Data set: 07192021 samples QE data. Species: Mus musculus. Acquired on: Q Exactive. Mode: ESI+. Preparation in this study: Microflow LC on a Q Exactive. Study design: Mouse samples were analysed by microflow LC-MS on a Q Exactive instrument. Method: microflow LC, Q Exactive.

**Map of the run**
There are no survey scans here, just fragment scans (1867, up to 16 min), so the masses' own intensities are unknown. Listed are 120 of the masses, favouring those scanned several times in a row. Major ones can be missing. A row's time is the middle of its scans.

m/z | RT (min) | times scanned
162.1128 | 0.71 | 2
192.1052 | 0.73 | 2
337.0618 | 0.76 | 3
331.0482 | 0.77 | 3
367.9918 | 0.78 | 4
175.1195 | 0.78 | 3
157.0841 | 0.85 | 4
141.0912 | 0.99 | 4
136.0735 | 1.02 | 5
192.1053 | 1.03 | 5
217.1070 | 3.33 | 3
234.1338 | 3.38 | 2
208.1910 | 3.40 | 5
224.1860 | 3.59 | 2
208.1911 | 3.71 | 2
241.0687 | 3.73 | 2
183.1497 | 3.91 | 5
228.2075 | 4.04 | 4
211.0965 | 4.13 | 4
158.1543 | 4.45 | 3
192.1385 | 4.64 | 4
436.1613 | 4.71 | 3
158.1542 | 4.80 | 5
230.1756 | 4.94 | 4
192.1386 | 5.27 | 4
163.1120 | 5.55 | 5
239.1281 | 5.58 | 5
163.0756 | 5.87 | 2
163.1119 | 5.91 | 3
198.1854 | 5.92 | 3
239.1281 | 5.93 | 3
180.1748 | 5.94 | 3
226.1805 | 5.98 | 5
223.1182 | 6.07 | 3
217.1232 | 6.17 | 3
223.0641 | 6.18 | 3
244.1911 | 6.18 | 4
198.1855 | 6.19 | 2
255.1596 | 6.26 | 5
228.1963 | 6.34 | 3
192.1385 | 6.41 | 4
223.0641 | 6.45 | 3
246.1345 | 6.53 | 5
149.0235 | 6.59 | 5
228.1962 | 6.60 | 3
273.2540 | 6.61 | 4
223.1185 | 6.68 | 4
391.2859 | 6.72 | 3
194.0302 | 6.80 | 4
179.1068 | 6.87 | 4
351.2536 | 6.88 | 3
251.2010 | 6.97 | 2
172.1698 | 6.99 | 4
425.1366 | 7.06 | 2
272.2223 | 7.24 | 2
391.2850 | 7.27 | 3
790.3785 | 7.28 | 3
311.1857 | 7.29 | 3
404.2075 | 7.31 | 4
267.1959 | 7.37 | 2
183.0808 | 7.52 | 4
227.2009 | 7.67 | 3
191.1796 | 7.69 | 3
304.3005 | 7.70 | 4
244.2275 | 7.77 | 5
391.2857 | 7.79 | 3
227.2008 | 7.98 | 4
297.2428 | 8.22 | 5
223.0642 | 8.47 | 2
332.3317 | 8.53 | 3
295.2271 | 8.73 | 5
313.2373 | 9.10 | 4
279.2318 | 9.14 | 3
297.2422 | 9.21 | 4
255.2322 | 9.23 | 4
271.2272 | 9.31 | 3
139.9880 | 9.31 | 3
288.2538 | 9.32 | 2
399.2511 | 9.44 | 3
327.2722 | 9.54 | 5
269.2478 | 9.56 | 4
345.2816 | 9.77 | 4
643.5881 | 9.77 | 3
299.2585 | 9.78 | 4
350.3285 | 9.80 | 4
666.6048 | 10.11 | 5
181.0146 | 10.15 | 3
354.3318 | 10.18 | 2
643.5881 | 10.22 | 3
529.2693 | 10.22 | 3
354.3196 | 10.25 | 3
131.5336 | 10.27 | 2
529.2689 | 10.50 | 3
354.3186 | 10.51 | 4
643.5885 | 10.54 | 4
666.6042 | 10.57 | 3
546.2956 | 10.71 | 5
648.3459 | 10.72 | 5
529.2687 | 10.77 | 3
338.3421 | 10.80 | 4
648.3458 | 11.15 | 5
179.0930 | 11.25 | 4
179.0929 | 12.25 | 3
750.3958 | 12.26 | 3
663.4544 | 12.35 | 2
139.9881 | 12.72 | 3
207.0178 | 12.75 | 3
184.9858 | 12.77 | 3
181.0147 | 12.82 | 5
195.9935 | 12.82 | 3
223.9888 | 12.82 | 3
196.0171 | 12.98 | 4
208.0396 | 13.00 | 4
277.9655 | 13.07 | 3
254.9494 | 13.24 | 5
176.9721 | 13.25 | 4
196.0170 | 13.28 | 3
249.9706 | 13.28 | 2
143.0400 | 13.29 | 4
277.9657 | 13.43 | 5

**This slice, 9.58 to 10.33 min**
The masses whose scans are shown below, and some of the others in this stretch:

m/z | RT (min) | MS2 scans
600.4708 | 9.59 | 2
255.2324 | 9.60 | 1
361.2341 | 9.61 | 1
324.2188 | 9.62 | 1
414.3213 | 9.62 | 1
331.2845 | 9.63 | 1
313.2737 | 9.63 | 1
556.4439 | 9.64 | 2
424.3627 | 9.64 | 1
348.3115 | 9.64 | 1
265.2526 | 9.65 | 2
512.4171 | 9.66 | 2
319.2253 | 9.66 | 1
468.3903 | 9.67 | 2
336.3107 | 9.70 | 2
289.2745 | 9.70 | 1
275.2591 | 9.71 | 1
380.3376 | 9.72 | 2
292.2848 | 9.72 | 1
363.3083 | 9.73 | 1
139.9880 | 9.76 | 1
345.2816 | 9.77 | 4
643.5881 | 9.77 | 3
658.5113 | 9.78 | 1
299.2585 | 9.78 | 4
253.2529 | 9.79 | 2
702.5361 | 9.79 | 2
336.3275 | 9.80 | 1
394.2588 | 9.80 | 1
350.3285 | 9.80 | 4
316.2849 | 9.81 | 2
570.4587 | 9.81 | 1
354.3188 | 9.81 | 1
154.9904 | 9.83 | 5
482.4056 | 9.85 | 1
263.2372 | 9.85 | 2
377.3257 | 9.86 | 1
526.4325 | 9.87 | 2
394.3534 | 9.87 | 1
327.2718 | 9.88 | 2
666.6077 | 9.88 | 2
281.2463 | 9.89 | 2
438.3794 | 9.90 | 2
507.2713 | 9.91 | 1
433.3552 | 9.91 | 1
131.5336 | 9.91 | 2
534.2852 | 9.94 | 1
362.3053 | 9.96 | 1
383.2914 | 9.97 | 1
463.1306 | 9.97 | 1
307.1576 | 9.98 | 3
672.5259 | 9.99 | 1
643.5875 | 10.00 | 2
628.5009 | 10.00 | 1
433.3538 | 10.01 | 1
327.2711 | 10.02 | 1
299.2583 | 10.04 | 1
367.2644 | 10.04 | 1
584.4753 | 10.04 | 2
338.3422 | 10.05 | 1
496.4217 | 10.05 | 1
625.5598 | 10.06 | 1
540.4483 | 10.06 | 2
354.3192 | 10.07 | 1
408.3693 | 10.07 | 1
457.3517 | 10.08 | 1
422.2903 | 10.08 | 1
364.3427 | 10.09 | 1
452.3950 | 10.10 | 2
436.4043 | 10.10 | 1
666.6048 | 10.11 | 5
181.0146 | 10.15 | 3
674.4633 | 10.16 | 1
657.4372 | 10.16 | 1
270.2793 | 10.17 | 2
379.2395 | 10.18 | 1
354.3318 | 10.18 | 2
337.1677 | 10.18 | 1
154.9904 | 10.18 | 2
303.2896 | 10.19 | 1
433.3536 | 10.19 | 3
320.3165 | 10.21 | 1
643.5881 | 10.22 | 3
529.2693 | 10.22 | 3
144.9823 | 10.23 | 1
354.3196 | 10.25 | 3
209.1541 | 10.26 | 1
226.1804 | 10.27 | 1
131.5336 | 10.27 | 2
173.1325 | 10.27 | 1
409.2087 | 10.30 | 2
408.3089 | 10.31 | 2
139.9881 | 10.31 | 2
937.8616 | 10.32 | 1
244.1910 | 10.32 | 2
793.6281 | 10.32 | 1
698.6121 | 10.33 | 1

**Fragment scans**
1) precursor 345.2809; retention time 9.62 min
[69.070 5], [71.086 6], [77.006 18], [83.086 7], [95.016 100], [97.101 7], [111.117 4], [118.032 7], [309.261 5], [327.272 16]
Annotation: Formula candidates: C20H41O2S+, score 0.60. The first would be C20H40O2S as [M+H]+. If C20H41O2S+: fragments: 327.272 C20H39OS+, 309.261 C20H37S+, 111.117 C8H15+, 97.101 C7H13+, 95.016 C2H7O2S+, 83.086 C6H11+, 77.006 C2H5OS+, 71.086 C5H11+, 69.070 C5H9+.

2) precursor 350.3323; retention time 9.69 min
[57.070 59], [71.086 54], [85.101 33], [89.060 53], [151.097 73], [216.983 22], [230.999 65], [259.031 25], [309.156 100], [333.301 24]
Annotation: By mass alone: 89.060 C4H9O2+, 85.101 C6H13+, 71.086 C5H11+, 57.070 C4H9+.

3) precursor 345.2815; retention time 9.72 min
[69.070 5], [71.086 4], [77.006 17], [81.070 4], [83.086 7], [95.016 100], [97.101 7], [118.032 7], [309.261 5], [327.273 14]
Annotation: Formula candidates: C20H41O2S+, score 0.84. The first would be C20H40O2S as [M+H]+. If C20H41O2S+: peaks explained: 327.273 C20H39OS+, 309.261 C20H37S+, 97.101 C7H13+, 95.016 C2H7O2S+, 83.086 C6H11+, 77.006 C2H5OS+, 71.086 C5H11+, 69.070 C5H9+.

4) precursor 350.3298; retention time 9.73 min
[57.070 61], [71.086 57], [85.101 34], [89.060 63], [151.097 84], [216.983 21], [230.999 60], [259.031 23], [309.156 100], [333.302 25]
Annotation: By mass alone: 89.060 C4H9O2+, 85.101 C6H13+, 71.086 C5H11+, 57.070 C4H9+.

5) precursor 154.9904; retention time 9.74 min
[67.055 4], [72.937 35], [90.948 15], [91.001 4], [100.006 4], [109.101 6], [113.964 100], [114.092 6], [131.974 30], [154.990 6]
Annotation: Reads as inorganic or metal-containing ion.

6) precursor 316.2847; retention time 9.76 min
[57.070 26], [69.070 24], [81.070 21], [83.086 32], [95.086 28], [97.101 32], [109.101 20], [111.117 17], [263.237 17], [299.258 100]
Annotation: Level 3: related to the [M+NH4]+ ion of Neodihydroprotolichesterinic acid, CC1C(=O)OC(CCCCCCCCCC(C)(C)C)C1C(=O)O, with -CO (-27.9949 Da). Ion C18H38NO3+, neutral C18H34O3. The formula is firmer than the structure.
Annotated peaks: 57.070 C4H9+; 69.070 C5H9+; 81.070 C6H9+; 83.086 C6H11+; 95.086 C7H11+; 97.101 C7H13+; 109.101 C8H13+; 111.117 C8H15+; 263.237 C18H31O+ (2 H2O + NH3 lost); 299.258 C18H35O3+ (NH3 lost)

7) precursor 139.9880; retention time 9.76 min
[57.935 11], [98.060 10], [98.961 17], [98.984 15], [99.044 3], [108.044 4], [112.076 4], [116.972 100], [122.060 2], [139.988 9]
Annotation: Reads as inorganic or metal-containing ion.

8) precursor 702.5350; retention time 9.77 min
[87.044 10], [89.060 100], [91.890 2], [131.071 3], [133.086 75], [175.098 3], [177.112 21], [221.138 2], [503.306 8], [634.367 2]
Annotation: Ion formula probably C35H76NO12+.
Annotated peaks: 87.044 C4H7O2+; 89.060 C4H9O2+; 133.086 C6H13O3+; 177.112 C8H17O4+; 503.306 C22H47O12+ (C13H29N lost)
Structure candidates for C35H72O12 [M+NH4]+, most likely first: 41% CCCCCCCCCCCCCOCCOCCOCCOCCOCCOCCOCCOCCOCCOCCOCCO; 59% other

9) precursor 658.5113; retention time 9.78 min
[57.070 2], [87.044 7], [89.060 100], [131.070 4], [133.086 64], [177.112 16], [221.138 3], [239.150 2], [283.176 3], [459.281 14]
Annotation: Ion C33H72NO11+, likely [M+NH4]+ of C33H68O11; structure open. Class: Organooxygen compounds.
Annotated peaks: 87.044 C4H7O2+; 89.060 C4H9O2+; 133.086 C6H13O3+; 177.112 C8H17O4+; 459.281 C20H43O11+ (C13H29N lost)
Structure candidates for C33H68O11 [M+NH4]+, most likely first: 23% C13-Alcohol-10-ethoxylate, CCCCCCCCCCCCCOCCOCCOCCOCCOCCOCCOCCOCCOCCOCCO; 20% CCCCCCCCCCCC(C)OCCOCCOCCOCCOCCOCCOCCOCCOCCOCCO; 5% CC(C)CCCCCCCCCCOCCOCCOCCOCCOCCOCCOCCOCCOCCOCCO; 52% other

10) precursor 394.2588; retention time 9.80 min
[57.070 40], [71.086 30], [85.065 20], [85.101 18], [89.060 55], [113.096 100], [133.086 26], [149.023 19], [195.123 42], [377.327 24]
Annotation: Ion C22H36NO5+, likely [M+NH4]+ of C22H32O5; structure open.
Annotated peaks: 57.070 C4H9+; 71.086 C5H11+; 85.065 C5H9O+; 85.101 C6H13+; 113.096 C7H13O+; 149.023 C8H5O3+; 195.123 C8H19O5+ (C14H17N lost)

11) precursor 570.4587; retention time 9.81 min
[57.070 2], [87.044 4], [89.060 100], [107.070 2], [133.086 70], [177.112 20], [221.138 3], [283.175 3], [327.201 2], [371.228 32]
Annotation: Ion C29H64NO9+, likely [M+NH4]+ of C29H60O9; structure open. Class: Organooxygen compounds.
Annotated peaks: 87.044 C4H7O2+; 89.060 C4H9O2+; 133.086 C6H13O3+; 177.112 C8H17O4+; 371.228 C16H35O9+ (C13H29N lost)
Structure candidates for C29H60O9 [M+NH4]+, most likely first: 26% CCCCCCCCCCCC(C)OCCOCCOCCOCCOCCOCCOCCOCCO; 14% CCCCCCCCCCCCCOCCOCCOCCOCCOCCOCCOCCOCCO; 4% CCCCCCCCCCC(CC)OCCOCCOCCOCCOCCOCCOCCOCCO (in silico); 3% CCCCCCC(CCCCCC)OCCOCCOCCOCCOCCOCCOCCOCCO (in silico); 53% other

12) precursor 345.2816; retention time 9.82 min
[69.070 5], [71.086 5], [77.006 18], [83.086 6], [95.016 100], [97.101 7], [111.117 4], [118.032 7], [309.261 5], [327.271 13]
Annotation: Precursor loses H2O to 327.271. Formula candidates: C20H41O2S+, score 0.86. The first would be C20H40O2S as [M+H]+. If C20H41O2S+: peaks explained: 327.271 C20H39OS+, 309.261 C20H37S+, 111.117 C8H15+, 97.101 C7H13+, 95.016 C2H7O2S+, 83.086 C6H11+, 77.006 C2H5OS+, 71.086 C5H11+, 69.070 C5H9+.

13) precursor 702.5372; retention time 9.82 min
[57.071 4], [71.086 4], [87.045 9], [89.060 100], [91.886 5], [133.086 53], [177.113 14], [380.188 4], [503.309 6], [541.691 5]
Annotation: Ion formula probably C35H76NO12+.
Annotated peaks: 57.071 C4H9+; 71.086 C5H11+; 87.045 C4H7O2+; 89.060 C4H9O2+; 133.086 C6H13O3+; 177.113 C8H17O4+; 503.309 C22H47O12+ (C13H29N lost)
Structure candidates for C35H72O12 [M+NH4]+, most likely first: 41% CCCCCCCCCCCCCOCCOCCOCCOCCOCCOCCOCCOCCOCCOCCOCCO; 59% other

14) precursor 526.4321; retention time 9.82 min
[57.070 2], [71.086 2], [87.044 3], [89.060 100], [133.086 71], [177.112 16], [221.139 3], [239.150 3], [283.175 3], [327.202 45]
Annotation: Ion C27H60NO8+, likely [M+NH4]+ of C27H56O8; structure open. Class: Organooxygen compounds.
Annotated peaks: 327.202 C14H31O8+ (C13H29N lost)
Structure candidates for C27H56O8 [M+NH4]+, most likely first: 19% CCCCCCCCCCCCCOCCOCCOCCOCCOCCOCCOCCO; 10% CCCCCCCCCCCC(C)OCCOCCOCCOCCOCCOCCOCCO (in silico); 71% other

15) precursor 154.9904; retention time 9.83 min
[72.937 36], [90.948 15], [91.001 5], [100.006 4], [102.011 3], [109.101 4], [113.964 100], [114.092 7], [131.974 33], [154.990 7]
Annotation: Reads as inorganic or metal-containing ion.

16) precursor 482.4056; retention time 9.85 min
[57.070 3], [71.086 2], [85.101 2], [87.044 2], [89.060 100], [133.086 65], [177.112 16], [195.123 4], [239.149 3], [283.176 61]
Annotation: Ion C25H56NO7+, likely [M+NH4]+ of C25H52O7; structure open. Class: Organooxygen compounds.
Annotated peaks: 195.123 C8H19O5+; 283.176 C12H27O7+ (C13H29N lost)
Structure candidates for C25H52O7 [M+NH4]+, most likely first: 27% CCCCCCCCCCCCCOCCOCCOCCOCCOCCOCCO; 8% CCCCCCCCCCCC(C)OCCOCCOCCOCCOCCOCCO (in silico); 65% other

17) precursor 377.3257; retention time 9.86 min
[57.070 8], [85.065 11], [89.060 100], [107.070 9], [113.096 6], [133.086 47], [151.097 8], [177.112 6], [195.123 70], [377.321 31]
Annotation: [M+H]+ of C21H44O5; a weak lead is 2-[2-[2-(2-tridecoxyethoxy)ethoxy]ethoxy]ethanol, CCCCCCCCCCCCCOCCOCCOCCOCCO or something close to it. Class: Organooxygen compounds.
Annotated peaks: 57.070 C4H9+; 85.065 C5H9O+; 107.070 C4H11O3+; 113.096 C7H13O+; 151.097 C6H15O4+; 195.123 C8H19O5+ (C13H26 lost)

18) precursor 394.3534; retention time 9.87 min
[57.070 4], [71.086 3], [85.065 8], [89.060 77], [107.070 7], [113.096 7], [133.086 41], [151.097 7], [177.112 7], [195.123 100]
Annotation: Elutes with scan 17, and the two masses fit one molecule, C21H44O5, as [M+H]+ there and [M+NH4]+ here. The ion is then C21H48NO5+.
Annotated peaks: 85.065 C5H9O+; 107.070 C4H11O3+; 113.096 C7H13O+; 151.097 C6H15O4+; 195.123 C8H19O5+ (C13H29N lost)
Structure candidates for C21H44O5 [M+NH4]+, most likely first: 13% 2-[2-[2-(2-tridecoxyethoxy)ethoxy]ethoxy]ethanol, CCCCCCCCCCCCCOCCOCCOCCOCCO; 6% 2-[2-[2-(2-tridecan-7-yloxyethoxy)ethoxy]ethoxy]ethanol, CCCCCCC(CCCCCC)OCCOCCOCCOCCO; 4% CCCCCCCCCCCC(C)OCCOCCOCCOCCO (in silico); 77% other

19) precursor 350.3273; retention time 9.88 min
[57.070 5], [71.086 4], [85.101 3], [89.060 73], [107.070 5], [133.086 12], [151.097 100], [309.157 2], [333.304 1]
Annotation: [M+NH4]+ of C19H40O4; a weak lead is 2-[2-(2-tridecoxyethoxy)ethoxy]ethanol, CCCCCCCCCCCCCOCCOCCOCCO or something close to it. Class: Organooxygen compounds.
Annotated peaks: 57.070 C4H9+; 71.086 C5H11+; 107.070 C4H11O3+; 151.097 C6H15O4+ (C13H29N lost)

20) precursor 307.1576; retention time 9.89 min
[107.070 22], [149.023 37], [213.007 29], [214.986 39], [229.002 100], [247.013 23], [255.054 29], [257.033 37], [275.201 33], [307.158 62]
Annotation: By mass alone: 107.070 C4H11O3+.

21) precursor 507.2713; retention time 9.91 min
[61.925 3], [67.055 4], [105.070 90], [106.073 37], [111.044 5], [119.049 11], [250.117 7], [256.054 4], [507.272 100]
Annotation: By mass alone: 105.070 C8H9+. Formula candidates: C26H39N2O8+, score 0.28.

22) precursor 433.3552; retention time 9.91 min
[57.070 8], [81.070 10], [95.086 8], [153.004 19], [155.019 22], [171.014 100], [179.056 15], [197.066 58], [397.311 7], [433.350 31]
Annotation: By mass alone: 95.086 C7H11+, 81.070 C6H9+, 57.070 C4H9+.

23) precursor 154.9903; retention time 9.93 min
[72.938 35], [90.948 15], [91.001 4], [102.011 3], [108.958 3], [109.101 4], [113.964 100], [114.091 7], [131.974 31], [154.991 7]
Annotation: Reads as inorganic or metal-containing ion.

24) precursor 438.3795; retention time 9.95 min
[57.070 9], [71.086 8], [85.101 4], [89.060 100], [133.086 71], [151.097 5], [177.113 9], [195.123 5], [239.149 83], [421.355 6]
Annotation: Ion C23H52NO6+, likely [M+NH4]+ of C23H48O6; structure open. Class: Organooxygen compounds.
Annotated peaks: 57.070 C4H9+; 71.086 C5H11+; 151.097 C6H15O4+; 195.123 C8H19O5+; 239.149 C10H23O6+ (C13H29N lost); 421.355 C23H49O6+ (NH3 lost)
Structure candidates for C23H48O6 [M+NH4]+, most likely first: 13% 2-[2-[2-[2-(2-tridecoxyethoxy)ethoxy]ethoxy]ethoxy]ethanol, CCCCCCCCCCCCCOCCOCCOCCOCCOCCO; 8% CCCCCCCCCCCC(C)OCCOCCOCCOCCOCCO (in silico); 3% CCCCCCCC(CCCCC)OCCOCCOCCOCCOCCO; 76% other

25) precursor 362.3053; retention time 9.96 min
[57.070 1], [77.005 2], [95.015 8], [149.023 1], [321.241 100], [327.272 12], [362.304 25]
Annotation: Ion formula probably C23H40NO2+. Much of the strong signal is not assigned to this ion.

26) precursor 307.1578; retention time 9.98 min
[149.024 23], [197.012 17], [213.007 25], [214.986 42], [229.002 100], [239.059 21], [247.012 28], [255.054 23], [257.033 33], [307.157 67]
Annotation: Unknown.

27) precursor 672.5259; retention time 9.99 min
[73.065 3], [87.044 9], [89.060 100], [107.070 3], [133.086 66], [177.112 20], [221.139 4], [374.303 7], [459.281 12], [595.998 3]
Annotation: Ion C34H74NO11+, likely [M+NH4]+ of C34H70O11; structure open. Class: Organooxygen compounds.
Annotated peaks: 87.044 C4H7O2+; 89.060 C4H9O2+; 133.086 C6H13O3+; 177.112 C8H17O4+; 221.139 C10H21O5+; 459.281 C20H43O11+
Structure candidates for C34H70O11 [M+NH4]+, most likely first: 28% CCCCCCCCCCCCCCOCCOCCOCCOCCOCCOCCOCCOCCOCCOCCO; 5% CCCCCCCCCCCCC(C)OCCOCCOCCOCCOCCOCCOCCOCCOCCOCCO (in silico); 67% other

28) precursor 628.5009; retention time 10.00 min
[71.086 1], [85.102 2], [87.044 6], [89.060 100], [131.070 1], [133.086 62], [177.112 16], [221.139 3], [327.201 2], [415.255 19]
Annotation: [M+NH4]+ of C32H66O10; a weak lead is CCCCCCCCCCCCCCOCCOCCOCCOCCOCCOCCOCCOCCOCCO or something close to it. Class: Organooxygen compounds.
Annotated peaks: 87.044 C4H7O2+; 89.060 C4H9O2+; 133.086 C6H13O3+; 177.112 C8H17O4+; 415.255 C18H39O10+

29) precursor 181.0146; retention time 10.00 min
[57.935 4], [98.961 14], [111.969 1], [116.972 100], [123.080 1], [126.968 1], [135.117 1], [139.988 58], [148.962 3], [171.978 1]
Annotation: Reads as inorganic or metal-containing ion.

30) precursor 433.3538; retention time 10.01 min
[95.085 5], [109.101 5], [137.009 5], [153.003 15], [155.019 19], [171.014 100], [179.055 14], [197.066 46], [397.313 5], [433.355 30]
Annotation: Ion formula probably C24H49O6+. A better scan would help confirm this. Much of the strong signal is not assigned to this ion.

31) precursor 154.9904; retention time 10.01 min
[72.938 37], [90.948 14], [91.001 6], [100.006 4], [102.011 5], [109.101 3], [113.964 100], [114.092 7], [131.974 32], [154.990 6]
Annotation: Reads as inorganic or metal-containing ion.

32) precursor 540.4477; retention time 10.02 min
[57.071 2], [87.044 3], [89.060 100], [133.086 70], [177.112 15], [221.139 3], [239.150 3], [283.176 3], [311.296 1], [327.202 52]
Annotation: [M+NH4]+ of C28H58O8; a weak lead is CCCCCCCCCCCCCCOCCOCCOCCOCCOCCOCCOCCO or something close to it. Class: Organooxygen compounds.
Annotated peaks: 327.202 C14H31O8+

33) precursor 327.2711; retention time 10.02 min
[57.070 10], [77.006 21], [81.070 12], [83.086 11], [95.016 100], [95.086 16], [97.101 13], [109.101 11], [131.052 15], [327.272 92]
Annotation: By mass alone: 109.101 C8H13+, 97.101 C7H13+, 95.086 C7H11+, 83.086 C6H11+, 81.070 C6H9+, 57.070 C4H9+.

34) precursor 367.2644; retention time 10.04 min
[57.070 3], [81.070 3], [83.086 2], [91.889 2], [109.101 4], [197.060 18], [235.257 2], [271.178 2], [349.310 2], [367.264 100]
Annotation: Formula candidates: C25H35O2+, score 0.59. If C25H35O2+: assigned product ions: 197.060 C13H9O2+, 109.101 C8H13+, 83.086 C6H11+, 81.070 C6H9+, 57.070 C4H9+.

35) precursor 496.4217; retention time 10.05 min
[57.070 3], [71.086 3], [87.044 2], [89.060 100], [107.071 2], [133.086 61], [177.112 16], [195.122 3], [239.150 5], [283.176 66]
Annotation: Ion C26H58NO7+, likely [M+NH4]+ of C26H54O7; structure open. Class: Organooxygen compounds.
Annotated peaks: 239.150 C10H23O6+; 283.176 C12H27O7+

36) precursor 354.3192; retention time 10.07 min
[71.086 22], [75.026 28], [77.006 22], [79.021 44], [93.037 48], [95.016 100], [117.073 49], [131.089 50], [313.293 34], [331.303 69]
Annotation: By mass alone: 71.086 C5H11+.

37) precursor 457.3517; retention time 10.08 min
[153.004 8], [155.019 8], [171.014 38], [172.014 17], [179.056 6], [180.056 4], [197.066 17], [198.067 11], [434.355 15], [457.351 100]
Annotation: Ion formula C24H50NaO6+; adduct and structure open. This ion alone may not settle the call.

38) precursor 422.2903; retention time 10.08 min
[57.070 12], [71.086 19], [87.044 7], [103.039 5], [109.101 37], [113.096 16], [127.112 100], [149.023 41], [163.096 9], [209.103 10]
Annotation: Ion formula C24H40NO5+; adduct and structure open.
Annotated peaks: 57.070 C4H9+; 71.086 C5H11+; 87.044 C4H7O2+; 103.039 C4H7O3+; 109.101 C8H13+; 113.096 C7H13O+; 127.112 C8H15O+; 149.023 C8H5O3+; 163.096 C7H15O4+

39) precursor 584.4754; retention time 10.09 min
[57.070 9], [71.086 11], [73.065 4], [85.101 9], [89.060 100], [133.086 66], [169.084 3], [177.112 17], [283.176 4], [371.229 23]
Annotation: [M+NH4]+ of C30H62O9; a weak lead is CCCCCCCCCCCCCCOCCOCCOCCOCCOCCOCCOCCOCCO or something close to it. Class: Organooxygen compounds.
Annotated peaks: 57.070 C4H9+; 71.086 C5H11+; 85.101 C6H13+; 89.060 C4H9O2+; 133.086 C6H13O3+; 177.112 C8H17O4+; 371.229 C16H35O9+

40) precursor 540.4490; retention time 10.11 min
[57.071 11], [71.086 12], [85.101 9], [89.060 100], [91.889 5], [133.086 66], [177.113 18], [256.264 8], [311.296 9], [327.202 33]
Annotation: [M+NH4]+ of C28H58O8; a weak lead is CCCCCCCCCCCCCCOCCOCCOCCOCCOCCOCCOCCO or something close to it. Class: Organooxygen compounds.
Annotated peaks: 57.071 C4H9+; 71.086 C5H11+; 85.101 C6H13+; 256.264 C16H34NO+; 327.202 C14H31O8+

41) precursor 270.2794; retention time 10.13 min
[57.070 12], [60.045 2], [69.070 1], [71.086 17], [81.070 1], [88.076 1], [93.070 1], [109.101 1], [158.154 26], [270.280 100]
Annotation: Ion C17H36NO+, likely [M+H]+ of C17H35NO; structure open.
Annotated peaks: 57.070 C4H9+; 60.045 C2H6NO+; 71.086 C5H11+ (C12H25NO lost); 81.070 C6H9+; 158.154 C9H20NO+ (C8H16 lost); 270.280 C17H36NO+ (precursor)
Structure candidates for C17H35NO [M+H]+, most likely first: 28% N,N-bis(2-ethylhexyl)formamide, CCCCC(CC)CN(C=O)CC(CC)CCCC; 6% N,N-dioctylformamide, CCCCCCCCN(C=O)CCCCCCCC; 4% N-octylnonanamide, CCCCCCCCNC(=O)CCCCCCCC; 62% other

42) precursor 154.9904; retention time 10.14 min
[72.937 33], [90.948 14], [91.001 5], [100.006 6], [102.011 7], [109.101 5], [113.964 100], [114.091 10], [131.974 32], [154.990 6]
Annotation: Reads as inorganic or metal-containing ion.

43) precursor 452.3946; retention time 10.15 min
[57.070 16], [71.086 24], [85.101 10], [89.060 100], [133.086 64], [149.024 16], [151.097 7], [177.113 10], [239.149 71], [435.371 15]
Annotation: Likely CCCCCCCCCCCCCCOCCOCCOCCOCCOCCO or a close isomer (C24H50O6, [M+NH4]+). Class: Organooxygen compounds.
Annotated peaks: 57.070 C4H9+; 71.086 C5H11+; 85.101 C6H13+; 151.097 C6H15O4+; 239.149 C10H23O6+; 435.371 C24H51O6+ (NH3 lost)

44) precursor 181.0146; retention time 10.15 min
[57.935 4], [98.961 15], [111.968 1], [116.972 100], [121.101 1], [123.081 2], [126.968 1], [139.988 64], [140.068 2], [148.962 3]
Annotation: Reads as inorganic or metal-containing ion.

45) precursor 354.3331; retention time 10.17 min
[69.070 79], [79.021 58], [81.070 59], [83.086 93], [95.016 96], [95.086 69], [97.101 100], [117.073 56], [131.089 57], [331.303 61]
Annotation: By mass alone: 97.101 C7H13+, 95.086 C7H11+, 83.086 C6H11+, 81.070 C6H9+, 69.070 C5H9+.

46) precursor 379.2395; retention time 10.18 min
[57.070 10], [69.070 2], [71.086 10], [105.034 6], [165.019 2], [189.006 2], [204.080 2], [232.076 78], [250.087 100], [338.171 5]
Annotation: C24H27NO2, seen as [M+NH4]+; assigned to Octocrylene, CCCCC(CC)COC(=O)C(C#N)=C(c1ccccc1)c1ccccc1. Class: Benzene and substituted derivatives.
Annotated peaks: 57.070 C4H9+ from *CCCC; 71.086 C5H11+; 105.034 C7H5O+; 250.087 C16H12NO2+ from *OC(=O)C(C#N)=C(c1ccccc1)c1ccccc1
Structure candidates for C24H27NO2 [M+NH4]+, most likely first: 95% Octocrylene, CCCCC(CC)COC(=O)C(C#N)=C(c1ccccc1)c1ccccc1; 5% other

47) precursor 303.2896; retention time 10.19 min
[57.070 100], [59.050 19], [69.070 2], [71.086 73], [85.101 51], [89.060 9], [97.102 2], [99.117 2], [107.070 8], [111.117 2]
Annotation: [M+H]+ of C18H38O3; a weak lead is 1-(1-dodecoxypropan-2-yloxy)propan-2-ol, CCCCCCCCCCCCOCC(C)OCC(C)O or something close to it. Class: Organooxygen compounds.
Annotated peaks: 57.070 C4H9+; 59.050 C3H7O+; 71.086 C5H11+; 85.101 C6H13+; 107.070 C4H11O3+ (C14H28 lost)

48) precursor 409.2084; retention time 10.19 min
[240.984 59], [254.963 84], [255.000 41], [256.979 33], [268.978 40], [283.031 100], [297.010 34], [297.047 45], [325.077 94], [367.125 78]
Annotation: Unassigned.

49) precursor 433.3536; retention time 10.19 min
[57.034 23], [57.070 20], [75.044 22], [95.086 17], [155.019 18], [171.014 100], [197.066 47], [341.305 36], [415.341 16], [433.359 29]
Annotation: Ion formula probably C24H49O6+.
Annotated peaks: 57.034 C3H5O+; 57.070 C4H9+; 75.044 C3H7O2+; 95.086 C7H11+; 341.305 C21H41O3+ (C3H8O3 lost); 415.341 C24H47O5+ (H2O lost)
Structure candidates for C24H48O6 [M+H]+, most likely first: 34% 3-(2,3-Dihydroxypropoxy)-2-hydroxypropyl stearate, CCCCCCCCCCCCCCCCCC(=O)OCC(O)COCC(O)CO; 9% CCCCCCCCCCCCCCCCCC(=O)OC(CO)COCC(O)CO; 6% [2-(2,3-dihydroxypropoxy)-3-hydroxypropyl] octadecanoate, CCCCCCCCCCCCCCCCCC(=O)OCC(CO)OCC(O)CO; 4% CC(C)CCCCCCCCCCCCCCC(=O)OCC(O)COCC(O)CO; 47% other

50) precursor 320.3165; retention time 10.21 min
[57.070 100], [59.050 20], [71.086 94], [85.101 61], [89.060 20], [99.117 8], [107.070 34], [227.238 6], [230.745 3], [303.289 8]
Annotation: Elutes with scan 47, and the two masses fit one molecule, C18H38O3, as [M+H]+ there and [M+NH4]+ here. The ion is then C18H42NO3+.
Annotated peaks: 57.070 C4H9+; 59.050 C3H7O+; 71.086 C5H11+; 85.101 C6H13+; 99.117 C7H15+; 107.070 C4H11O3+; 227.238 C15H31O+; 303.289 C18H39O3+ (NH3 lost)
Structure candidates for C18H38O3 [M+NH4]+, most likely first: 24% 1-(1-dodecoxypropan-2-yloxy)propan-2-ol, CCCCCCCCCCCCOCC(C)OCC(C)O; 76% other

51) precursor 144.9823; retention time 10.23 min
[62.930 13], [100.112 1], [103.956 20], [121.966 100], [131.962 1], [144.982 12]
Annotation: Reads as inorganic or metal-containing ion.

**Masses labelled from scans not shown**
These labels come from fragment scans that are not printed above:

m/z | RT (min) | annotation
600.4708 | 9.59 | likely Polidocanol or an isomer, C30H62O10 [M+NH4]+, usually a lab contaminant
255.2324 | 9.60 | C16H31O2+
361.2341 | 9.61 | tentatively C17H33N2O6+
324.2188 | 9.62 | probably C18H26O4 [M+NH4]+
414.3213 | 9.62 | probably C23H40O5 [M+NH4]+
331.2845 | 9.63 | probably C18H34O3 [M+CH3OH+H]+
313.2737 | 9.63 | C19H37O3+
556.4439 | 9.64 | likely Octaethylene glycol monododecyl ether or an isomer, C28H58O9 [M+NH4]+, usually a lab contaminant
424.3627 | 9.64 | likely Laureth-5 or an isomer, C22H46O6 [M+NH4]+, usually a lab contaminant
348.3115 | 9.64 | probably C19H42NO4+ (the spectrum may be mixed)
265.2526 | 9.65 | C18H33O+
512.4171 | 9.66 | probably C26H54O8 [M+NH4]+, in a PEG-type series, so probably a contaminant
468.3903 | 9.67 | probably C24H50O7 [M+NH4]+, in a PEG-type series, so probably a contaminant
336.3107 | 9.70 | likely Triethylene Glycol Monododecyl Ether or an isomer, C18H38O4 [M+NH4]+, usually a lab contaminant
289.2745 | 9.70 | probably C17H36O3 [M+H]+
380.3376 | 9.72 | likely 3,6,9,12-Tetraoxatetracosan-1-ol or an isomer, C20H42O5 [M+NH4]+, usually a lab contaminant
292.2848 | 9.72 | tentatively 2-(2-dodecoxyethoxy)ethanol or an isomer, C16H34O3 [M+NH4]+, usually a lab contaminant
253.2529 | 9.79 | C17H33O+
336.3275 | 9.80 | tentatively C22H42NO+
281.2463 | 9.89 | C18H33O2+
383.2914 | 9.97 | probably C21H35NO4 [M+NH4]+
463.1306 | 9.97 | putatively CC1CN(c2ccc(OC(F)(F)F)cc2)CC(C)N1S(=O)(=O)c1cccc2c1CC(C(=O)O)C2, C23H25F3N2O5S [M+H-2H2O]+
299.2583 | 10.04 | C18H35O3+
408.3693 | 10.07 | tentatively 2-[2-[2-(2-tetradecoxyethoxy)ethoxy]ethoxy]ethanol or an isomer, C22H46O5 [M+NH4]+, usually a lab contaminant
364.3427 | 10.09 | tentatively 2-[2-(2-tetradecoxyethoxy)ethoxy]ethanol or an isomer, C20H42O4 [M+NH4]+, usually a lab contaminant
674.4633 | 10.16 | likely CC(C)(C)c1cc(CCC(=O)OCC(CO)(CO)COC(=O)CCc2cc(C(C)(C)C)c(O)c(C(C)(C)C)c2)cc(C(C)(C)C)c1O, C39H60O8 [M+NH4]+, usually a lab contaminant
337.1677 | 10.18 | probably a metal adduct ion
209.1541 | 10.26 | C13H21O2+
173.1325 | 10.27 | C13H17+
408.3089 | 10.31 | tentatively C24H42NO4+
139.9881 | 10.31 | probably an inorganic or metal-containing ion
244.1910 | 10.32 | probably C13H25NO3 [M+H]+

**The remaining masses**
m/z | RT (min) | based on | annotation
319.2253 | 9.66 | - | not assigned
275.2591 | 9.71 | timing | probably [M+H]+ of the molecule that gives 292.2848 (tentatively 2-(2-dodecoxyethoxy)ethanol or an isomer), usually a lab contaminant
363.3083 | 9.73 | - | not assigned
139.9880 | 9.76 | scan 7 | probably an inorganic or metal-containing ion
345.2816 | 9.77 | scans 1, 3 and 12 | not assigned
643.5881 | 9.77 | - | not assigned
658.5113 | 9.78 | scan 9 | probably C33H68O11 [M+NH4]+
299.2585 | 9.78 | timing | probably [M+H]+ of the molecule that gives 316.2849 (C18H34O3)
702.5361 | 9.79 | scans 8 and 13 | tentatively C35H76NO12+
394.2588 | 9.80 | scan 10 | probably C22H32O5 [M+NH4]+
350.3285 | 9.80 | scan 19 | tentatively 2-[2-(2-tridecoxyethoxy)ethoxy]ethanol or an isomer, C19H40O4 [M+NH4]+, usually a lab contaminant
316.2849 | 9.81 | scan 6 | probably C18H34O3 [M+NH4]+
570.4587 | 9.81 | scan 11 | probably C29H60O9 [M+NH4]+, in a PEG-type series, so probably a contaminant
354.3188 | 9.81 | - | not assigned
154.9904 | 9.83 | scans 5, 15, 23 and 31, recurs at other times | probably an inorganic or metal-containing ion (perhaps background, or a peak's tail)
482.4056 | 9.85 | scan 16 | probably C25H52O7 [M+NH4]+, in a PEG-type series, so probably a contaminant
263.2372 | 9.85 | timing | probably [M+H-2H2O]+ of the molecule that gives 316.2849 (C18H34O3)
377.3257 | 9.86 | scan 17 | tentatively 2-[2-[2-(2-tridecoxyethoxy)ethoxy]ethoxy]ethanol or an isomer, C21H44O5 [M+H]+, usually a lab contaminant
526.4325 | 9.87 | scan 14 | probably C27H56O8 [M+NH4]+, in a PEG-type series, so probably a contaminant
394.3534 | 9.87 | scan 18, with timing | probably [M+NH4]+ of the molecule that gives 377.3257 (C21H44O5), usually a lab contaminant
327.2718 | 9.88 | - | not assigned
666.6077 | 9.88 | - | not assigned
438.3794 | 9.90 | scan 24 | probably C23H48O6 [M+NH4]+, in a PEG-type series, so probably a contaminant
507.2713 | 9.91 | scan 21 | not assigned
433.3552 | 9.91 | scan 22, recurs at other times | not assigned (perhaps background, or a peak's tail)
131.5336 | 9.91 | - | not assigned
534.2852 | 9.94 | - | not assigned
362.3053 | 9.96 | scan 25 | tentatively C23H40NO2+ (the spectrum may be mixed)
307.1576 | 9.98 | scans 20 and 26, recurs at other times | not assigned (perhaps background, or a peak's tail)
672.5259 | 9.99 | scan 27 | probably C34H70O11 [M+NH4]+, in a PEG-type series, so probably a contaminant
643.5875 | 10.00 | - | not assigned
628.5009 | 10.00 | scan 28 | tentatively CCCCCCCCCCCCCCOCCOCCOCCOCCOCCOCCOCCOCCOCCO or an isomer, C32H66O10 [M+NH4]+, usually a lab contaminant
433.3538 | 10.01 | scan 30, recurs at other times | tentatively C24H49O6+ (the spectrum may be mixed) (perhaps background, or a peak's tail)
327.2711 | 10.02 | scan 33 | not assigned
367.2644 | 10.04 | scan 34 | not assigned
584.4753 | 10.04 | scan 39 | tentatively CCCCCCCCCCCCCCOCCOCCOCCOCCOCCOCCOCCOCCO or an isomer, C30H62O9 [M+NH4]+, usually a lab contaminant
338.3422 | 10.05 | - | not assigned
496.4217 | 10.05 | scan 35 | probably C26H54O7 [M+NH4]+, in a PEG-type series, so probably a contaminant
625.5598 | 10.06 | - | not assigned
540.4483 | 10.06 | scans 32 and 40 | tentatively CCCCCCCCCCCCCCOCCOCCOCCOCCOCCOCCOCCO or an isomer, C28H58O8 [M+NH4]+, usually a lab contaminant
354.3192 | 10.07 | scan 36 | not assigned
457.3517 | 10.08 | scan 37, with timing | probably [M+Na]+ of the molecule that gives 452.3950 (likely CCCCCCCCCCCCCCOCCOCCOCCOCCOCCO or an isomer), usually a lab contaminant
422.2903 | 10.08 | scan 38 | C24H40NO5+
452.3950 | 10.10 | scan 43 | likely CCCCCCCCCCCCCCOCCOCCOCCOCCOCCO or an isomer, C24H50O6 [M+NH4]+, usually a lab contaminant
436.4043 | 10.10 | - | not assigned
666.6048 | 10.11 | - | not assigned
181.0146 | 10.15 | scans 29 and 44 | probably an inorganic or metal-containing ion
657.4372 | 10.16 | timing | probably [M+H]+ of the molecule that gives 674.4633 (C39H60O8), usually a lab contaminant
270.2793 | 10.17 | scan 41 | probably C17H35NO [M+H]+
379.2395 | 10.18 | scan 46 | Octocrylene, C24H27NO2 [M+NH4]+, usually a lab contaminant
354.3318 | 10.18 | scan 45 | not assigned
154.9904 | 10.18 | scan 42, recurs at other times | probably an inorganic or metal-containing ion (perhaps background, or a peak's tail)
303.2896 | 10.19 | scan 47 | tentatively 1-(1-dodecoxypropan-2-yloxy)propan-2-ol or an isomer, C18H38O3 [M+H]+, usually a lab contaminant
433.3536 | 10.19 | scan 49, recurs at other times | tentatively C24H49O6+ (perhaps background, or a peak's tail)
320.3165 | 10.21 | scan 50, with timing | probably [M+NH4]+ of the molecule that gives 303.2896 (tentatively 1-(1-dodecoxypropan-2-yloxy)propan-2-ol or an isomer), usually a lab contaminant
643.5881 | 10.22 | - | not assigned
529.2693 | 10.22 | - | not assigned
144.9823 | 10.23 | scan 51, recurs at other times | probably an inorganic or metal-containing ion (perhaps background, or a peak's tail)
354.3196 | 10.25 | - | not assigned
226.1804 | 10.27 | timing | probably [M+H-H2O]+ of the molecule that gives 244.1910 (C13H25NO3)
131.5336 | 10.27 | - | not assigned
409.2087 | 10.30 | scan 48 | not assigned
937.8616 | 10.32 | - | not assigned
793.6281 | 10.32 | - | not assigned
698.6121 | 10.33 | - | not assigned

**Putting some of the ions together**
- At 9.72 min, 2 masses probably come from one molecule, tentatively 2-(2-dodecoxyethoxy)ethanol or an isomer (C16H34O3), usually a lab contaminant: 292.2848 [M+NH4]+ and 275.2591 [M+H]+.
- At 9.81 min, 3 masses probably come from one molecule, C18H34O3: 316.2849 [M+NH4]+, 299.2585 [M+H]+ and 263.2372 [M+H-2H2O]+.
- At 9.86 min, 2 masses probably come from one molecule, tentatively 2-[2-[2-(2-tridecoxyethoxy)ethoxy]ethoxy]ethanol or an isomer (C21H44O5), usually a lab contaminant: 377.3257 [M+H]+ and 394.3534 [M+NH4]+.
- At 10.10 min, 2 masses probably come from one molecule, likely CCCCCCCCCCCCCCOCCOCCOCCOCCOCCO or an isomer (C24H50O6), usually a lab contaminant: 452.3950 [M+NH4]+ and 457.3517 [M+Na]+.
- At 10.16 min, 2 masses probably come from one molecule, likely CC(C)(C)c1cc(CCC(=O)OCC(CO)(CO)COC(=O)CCc2cc(C(C)(C)C)c(O)c(C(C)(C)C)c2)cc(C(C)(C)C)c1O (C39H60O8), usually a lab contaminant: 674.4633 [M+NH4]+ and 657.4372 [M+H]+.
- At 10.19 min, 2 masses probably come from one molecule, tentatively 1-(1-dodecoxypropan-2-yloxy)propan-2-ol or an isomer (C18H38O3), usually a lab contaminant: 303.2896 [M+H]+ and 320.3165 [M+NH4]+.
- At 10.32 min, 2 masses probably come from one molecule, C13H25NO3: 244.1910 [M+H]+ and 226.1804 [M+H-H2O]+.